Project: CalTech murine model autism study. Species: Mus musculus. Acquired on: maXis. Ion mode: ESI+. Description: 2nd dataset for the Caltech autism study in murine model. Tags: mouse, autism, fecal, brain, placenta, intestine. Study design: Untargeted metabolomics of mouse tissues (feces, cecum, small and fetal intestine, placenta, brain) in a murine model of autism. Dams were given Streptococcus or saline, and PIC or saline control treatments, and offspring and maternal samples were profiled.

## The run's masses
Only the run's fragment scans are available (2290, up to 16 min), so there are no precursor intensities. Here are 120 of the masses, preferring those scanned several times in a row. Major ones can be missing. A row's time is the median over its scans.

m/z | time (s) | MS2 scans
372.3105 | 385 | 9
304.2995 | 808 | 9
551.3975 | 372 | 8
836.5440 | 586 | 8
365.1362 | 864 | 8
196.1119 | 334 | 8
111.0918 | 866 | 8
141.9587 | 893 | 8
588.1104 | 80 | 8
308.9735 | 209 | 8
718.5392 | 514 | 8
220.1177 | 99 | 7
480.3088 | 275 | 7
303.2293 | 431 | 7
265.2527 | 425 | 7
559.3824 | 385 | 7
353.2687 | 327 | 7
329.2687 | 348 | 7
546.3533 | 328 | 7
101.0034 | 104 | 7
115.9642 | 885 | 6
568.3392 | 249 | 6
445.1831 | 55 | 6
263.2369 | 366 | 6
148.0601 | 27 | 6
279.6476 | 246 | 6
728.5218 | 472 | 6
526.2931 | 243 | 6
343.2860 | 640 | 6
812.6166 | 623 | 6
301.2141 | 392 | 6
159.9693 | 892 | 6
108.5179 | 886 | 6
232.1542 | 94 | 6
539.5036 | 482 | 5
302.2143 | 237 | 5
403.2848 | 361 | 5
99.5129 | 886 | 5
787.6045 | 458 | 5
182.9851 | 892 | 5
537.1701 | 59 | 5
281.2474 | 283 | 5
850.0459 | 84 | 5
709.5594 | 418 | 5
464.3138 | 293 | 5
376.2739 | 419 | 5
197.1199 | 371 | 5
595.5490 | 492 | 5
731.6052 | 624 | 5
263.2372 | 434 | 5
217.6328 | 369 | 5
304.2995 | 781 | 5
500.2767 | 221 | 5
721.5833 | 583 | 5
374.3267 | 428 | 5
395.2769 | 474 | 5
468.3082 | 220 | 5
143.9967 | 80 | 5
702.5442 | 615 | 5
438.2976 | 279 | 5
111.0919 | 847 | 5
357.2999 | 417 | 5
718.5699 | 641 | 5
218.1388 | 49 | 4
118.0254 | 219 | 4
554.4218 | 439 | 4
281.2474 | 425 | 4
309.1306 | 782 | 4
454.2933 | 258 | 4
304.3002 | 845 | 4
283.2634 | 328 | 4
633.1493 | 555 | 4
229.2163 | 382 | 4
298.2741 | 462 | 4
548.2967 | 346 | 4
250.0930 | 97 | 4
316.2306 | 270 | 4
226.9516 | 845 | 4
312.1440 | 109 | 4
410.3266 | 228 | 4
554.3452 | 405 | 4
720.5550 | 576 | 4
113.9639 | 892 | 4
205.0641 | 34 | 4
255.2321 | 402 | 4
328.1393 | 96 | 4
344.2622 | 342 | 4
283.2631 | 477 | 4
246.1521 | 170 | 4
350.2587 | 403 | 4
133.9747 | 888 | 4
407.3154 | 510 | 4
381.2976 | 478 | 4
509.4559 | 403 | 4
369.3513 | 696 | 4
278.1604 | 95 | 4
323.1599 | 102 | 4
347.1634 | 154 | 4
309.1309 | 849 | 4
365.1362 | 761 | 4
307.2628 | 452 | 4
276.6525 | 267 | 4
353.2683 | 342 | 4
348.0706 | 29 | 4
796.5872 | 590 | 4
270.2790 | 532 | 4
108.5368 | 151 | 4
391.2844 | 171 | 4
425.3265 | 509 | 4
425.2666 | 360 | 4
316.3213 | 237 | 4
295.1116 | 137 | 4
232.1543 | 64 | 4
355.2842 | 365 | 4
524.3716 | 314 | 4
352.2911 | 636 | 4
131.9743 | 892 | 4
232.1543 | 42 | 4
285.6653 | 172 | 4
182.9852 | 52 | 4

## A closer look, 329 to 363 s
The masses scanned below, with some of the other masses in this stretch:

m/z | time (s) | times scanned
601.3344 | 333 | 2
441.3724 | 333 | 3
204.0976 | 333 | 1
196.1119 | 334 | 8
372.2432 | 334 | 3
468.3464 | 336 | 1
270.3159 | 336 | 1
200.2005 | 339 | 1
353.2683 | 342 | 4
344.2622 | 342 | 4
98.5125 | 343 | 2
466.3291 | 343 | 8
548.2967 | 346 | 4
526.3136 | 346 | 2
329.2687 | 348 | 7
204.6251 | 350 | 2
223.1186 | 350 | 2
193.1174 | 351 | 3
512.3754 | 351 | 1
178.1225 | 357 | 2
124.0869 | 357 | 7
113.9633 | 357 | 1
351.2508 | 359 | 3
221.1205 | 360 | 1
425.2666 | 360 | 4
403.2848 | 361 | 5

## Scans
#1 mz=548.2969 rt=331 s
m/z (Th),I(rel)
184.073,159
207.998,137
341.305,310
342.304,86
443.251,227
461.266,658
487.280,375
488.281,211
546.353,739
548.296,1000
Composition C24H48NNaO9P+; not identified further. (p = 0.98). Likely class: Glycerophospholipids.
Fragment ions:
- 548.296: precursor
- 487.280: C23H45NaO7P+ (CH3NO2 lost)
- 341.305: C21H41O3+
- 207.998: C3H8NNaO6P+

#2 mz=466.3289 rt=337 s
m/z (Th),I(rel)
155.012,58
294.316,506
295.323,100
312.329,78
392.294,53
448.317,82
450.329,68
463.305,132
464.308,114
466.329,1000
Probably LPE O-18:1, C23H48NO6P, as [M+H]+. (p = 0.74).
Fragment ions:
- 466.329: precursor
- 392.294: C20H43NO4P+ (C3H6O2 lost)
- 294.316: C20H40N+

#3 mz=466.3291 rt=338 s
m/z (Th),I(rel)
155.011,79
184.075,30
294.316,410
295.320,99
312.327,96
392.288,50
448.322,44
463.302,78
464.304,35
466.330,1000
Tentatively the lipid LPE O-18:1 (C23H48NO6P, [M+H]+). A better scan would help confirm this. (p = 0.69).
Fragment ions:
- 466.330: precursor
- 312.327: C20H42NO+
- 294.316: C20H40N+
- 155.011: C3H8O5P+

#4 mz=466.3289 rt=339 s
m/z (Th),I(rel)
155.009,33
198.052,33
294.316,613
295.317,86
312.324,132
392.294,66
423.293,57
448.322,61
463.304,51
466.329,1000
Probably LPE O-18:1, C23H48NO6P, as [M+H]+. A better scan would help confirm this. (p = 0.74).
Fragment ions:
- 466.329: precursor
- 392.294: C20H43NO4P+ (C3H6O2 lost)
- 294.316: C20H40N+

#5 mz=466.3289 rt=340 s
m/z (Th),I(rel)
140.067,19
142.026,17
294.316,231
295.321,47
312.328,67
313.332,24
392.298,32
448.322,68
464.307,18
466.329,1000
Tentatively the lipid LPE O-18:1 (C23H48NO6P, [M+H]+). A better scan would help confirm this. (p = 0.54).
Fragment ions:
- 466.329: precursor
- 312.328: C20H42NO+
- 294.316: C20H40N+
- 142.026: C2H9NO4P+

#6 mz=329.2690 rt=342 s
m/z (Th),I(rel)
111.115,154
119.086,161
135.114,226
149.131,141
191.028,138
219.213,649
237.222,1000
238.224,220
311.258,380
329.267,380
Tentatively the lipid MG 16:1 (C19H36O4, [M+H]+).

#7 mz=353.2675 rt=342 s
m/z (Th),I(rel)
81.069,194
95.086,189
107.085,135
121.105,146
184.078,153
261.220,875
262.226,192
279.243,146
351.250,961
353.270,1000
Composition C21H37O4+; not identified further. A better scan would help confirm this.

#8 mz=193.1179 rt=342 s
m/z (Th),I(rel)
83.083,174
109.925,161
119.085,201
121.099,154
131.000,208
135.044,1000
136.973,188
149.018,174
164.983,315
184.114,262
No annotation.

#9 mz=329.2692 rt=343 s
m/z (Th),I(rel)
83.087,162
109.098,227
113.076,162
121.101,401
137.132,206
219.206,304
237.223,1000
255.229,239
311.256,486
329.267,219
Ion C19H37O4+, likely [M+H]+ of C19H36O4; structure open. Some main peaks are unassigned, so the spectrum may be mixed.

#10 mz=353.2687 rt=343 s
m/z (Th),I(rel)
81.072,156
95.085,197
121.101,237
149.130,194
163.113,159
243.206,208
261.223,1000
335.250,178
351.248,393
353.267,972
Composition C21H37O4+; not identified further.

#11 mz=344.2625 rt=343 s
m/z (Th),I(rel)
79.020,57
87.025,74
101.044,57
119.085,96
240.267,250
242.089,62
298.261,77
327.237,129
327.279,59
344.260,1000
Neutral losses: NH3 to 327.237. Fragments with one fitting formula: 119.085 C9H11+.

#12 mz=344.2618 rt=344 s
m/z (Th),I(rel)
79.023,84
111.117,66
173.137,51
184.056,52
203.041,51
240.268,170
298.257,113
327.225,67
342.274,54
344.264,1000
Neutral losses: CH2O2 to 298.257. Fragments with one fitting formula: 111.117 C8H15+.

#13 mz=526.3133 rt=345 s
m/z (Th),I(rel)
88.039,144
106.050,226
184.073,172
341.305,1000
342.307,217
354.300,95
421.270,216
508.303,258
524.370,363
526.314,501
Lipid LPS 18:0 (C24H48NO9P, [M+H]+); chains and positions are not fixed. (p = 0.95).
Fragment ions:
- 526.314: precursor
- 508.303: C24H47NO8P+ (H2O lost)
- 354.300: C21H40NO3+
- 341.305: C21H41O3+
- 184.073: C5H15NO4P+
- 106.050: C3H8NO3+
- 88.039: C3H6NO2+

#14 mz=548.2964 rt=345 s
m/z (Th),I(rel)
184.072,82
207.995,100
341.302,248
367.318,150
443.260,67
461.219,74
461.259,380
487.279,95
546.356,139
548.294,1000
Appears at about the same time as scan 13, and together they fit one molecule, C24H48NO9P, as [M+H]+ there and [M+Na]+ here. So this ion is probably C24H48NNaO9P+.

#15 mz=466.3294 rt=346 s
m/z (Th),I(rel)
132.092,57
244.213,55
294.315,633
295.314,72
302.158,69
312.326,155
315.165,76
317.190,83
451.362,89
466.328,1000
Probably LPE O-18:1, C23H48NO6P, as [M+H]+. (p = 0.70).
Fragment ions:
- 466.328: precursor
- 312.326: C20H42NO+
- 294.315: C20H40N+

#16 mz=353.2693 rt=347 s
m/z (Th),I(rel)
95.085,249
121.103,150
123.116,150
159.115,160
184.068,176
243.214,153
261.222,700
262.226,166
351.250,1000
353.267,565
Fragments with one fitting formula: 123.116 C9H15+, 95.085 C7H11+.

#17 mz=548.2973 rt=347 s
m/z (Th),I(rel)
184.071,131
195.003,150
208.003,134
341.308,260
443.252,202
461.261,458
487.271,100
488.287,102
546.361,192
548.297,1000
Appears at about the same time as scan 13, and together they fit one molecule, C24H48NO9P, as [M+H]+ there and [M+Na]+ here. So this ion is probably C24H48NNaO9P+.

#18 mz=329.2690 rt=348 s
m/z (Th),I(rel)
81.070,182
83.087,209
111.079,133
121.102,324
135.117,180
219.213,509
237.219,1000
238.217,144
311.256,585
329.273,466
Composition C19H37O4+; not identified further.

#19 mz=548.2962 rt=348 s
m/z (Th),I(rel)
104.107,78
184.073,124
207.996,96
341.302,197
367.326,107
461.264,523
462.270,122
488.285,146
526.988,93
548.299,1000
Comes out with scan 13, and the two masses fit one molecule, C24H48NO9P, as [M+H]+ there and [M+Na]+ here. Tentatively the lipid LPS 18:0 (C24H48NO9P, [M+Na]+).

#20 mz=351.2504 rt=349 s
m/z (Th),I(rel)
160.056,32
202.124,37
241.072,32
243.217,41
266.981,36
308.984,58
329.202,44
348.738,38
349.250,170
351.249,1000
Composition C19H36NaO4+; not identified further. This ion alone may not settle the call.

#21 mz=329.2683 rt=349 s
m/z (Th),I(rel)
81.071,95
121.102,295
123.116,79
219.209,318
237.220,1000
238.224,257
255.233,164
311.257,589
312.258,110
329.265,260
Composition C19H37O4+; not identified further. A better scan would help confirm this.

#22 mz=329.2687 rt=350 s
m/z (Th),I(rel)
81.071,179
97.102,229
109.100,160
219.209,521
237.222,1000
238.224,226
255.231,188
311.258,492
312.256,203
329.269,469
Tentatively the lipid MG 16:1 (C19H36O4, [M+H]+). A better scan would help confirm this. (p = 0.54).
Fragment ions:
- 329.269: precursor
- 311.258: C19H35O3+ (H2O lost)
- 255.231: C16H31O2+ (C3H6O2 lost)
- 237.222: C16H29O+ (C3H8O3 lost)
- 97.102: C7H13+
- 81.071: C6H9+

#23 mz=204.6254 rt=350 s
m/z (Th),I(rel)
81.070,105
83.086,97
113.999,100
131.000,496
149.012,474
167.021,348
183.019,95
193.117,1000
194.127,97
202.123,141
No annotation.

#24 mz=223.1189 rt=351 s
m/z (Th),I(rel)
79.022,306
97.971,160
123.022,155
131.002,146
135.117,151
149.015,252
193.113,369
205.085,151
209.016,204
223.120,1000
No confident match or formula.

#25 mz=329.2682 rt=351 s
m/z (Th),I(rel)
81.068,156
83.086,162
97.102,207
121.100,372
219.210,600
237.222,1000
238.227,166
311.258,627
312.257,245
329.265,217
Probably MG 16:1, C19H36O4, as [M+H]+. (p = 0.76).
Fragment ions:
- 329.265: precursor
- 311.258: C19H35O3+ (H2O lost)
- 237.222: C16H29O+ (C3H8O3 lost)
- 219.210: C16H27+
- 97.102: C7H13+
- 83.086: C6H11+

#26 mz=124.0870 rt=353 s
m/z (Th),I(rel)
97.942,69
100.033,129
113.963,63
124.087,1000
Ion formula probably C6H10N3+.

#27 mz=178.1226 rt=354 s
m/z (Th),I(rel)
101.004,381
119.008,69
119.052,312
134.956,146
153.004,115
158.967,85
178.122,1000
Ion formula probably C11H16NO+.

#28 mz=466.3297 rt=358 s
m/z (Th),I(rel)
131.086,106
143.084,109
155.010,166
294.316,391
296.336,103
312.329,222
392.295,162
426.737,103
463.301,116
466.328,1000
Ion formula probably C23H49NO6P+. A better scan would help confirm this.

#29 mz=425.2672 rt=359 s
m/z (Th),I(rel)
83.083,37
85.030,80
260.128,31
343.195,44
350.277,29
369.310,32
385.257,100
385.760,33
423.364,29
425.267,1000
No confident match or formula.

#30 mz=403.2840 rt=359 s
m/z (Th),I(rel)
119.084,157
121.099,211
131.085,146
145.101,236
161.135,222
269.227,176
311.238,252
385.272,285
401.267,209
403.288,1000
Fragments with one fitting formula: 131.085 C10H11+.

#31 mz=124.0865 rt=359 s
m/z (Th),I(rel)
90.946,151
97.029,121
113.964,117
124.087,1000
Ion formula probably C6H10N3+. A better scan would help confirm this.

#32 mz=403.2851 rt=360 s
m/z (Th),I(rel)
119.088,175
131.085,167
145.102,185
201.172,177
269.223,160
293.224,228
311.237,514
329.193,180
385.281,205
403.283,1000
Ion formula probably C25H39O4+.

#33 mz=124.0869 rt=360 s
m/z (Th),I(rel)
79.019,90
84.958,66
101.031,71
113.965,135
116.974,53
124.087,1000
Ion formula probably C6H10N3+. A better scan would help confirm this.

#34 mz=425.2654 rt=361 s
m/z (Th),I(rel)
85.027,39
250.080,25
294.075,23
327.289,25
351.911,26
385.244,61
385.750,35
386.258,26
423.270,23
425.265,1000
Ion formula probably C25H38NaO4+. This ion alone may not settle the call.

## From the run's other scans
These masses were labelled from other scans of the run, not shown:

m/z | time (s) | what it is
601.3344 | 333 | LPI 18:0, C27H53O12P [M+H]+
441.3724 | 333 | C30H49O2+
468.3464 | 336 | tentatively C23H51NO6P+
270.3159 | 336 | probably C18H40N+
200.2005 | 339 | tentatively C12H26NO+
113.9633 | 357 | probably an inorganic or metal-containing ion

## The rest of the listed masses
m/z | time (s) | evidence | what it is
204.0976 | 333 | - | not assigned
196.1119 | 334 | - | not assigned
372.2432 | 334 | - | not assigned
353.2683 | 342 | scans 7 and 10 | probably C21H37O4+
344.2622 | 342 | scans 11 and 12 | not assigned
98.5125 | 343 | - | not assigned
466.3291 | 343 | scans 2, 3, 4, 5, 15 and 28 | likely LPE O-18:1, C23H48NO6P [M+H]+
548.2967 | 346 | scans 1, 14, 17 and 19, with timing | probably [M+Na]+ of the molecule that gives 526.3136 (LPS 18:0)
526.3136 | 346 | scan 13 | LPS 18:0, C24H48NO9P [M+H]+
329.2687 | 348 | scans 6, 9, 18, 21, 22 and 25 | likely MG 16:1, C19H36O4 [M+H]+
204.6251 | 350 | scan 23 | not assigned
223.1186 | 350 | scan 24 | not assigned
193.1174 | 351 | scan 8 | not assigned
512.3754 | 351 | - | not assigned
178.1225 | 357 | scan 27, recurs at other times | tentatively C11H16NO+ (perhaps background, or a peak's tail)
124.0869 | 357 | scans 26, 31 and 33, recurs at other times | tentatively C6H10N3+ (perhaps background, or a peak's tail)
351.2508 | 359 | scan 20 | probably C19H36NaO4+
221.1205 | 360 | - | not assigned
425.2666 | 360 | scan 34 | tentatively C25H38NaO4+
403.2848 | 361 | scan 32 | tentatively C25H39O4+

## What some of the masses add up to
- At 346 s, 2 masses probably come from one molecule, LPS 18:0 (C24H48NO9P): 526.3136 [M+H]+ and 548.2967 [M+Na]+.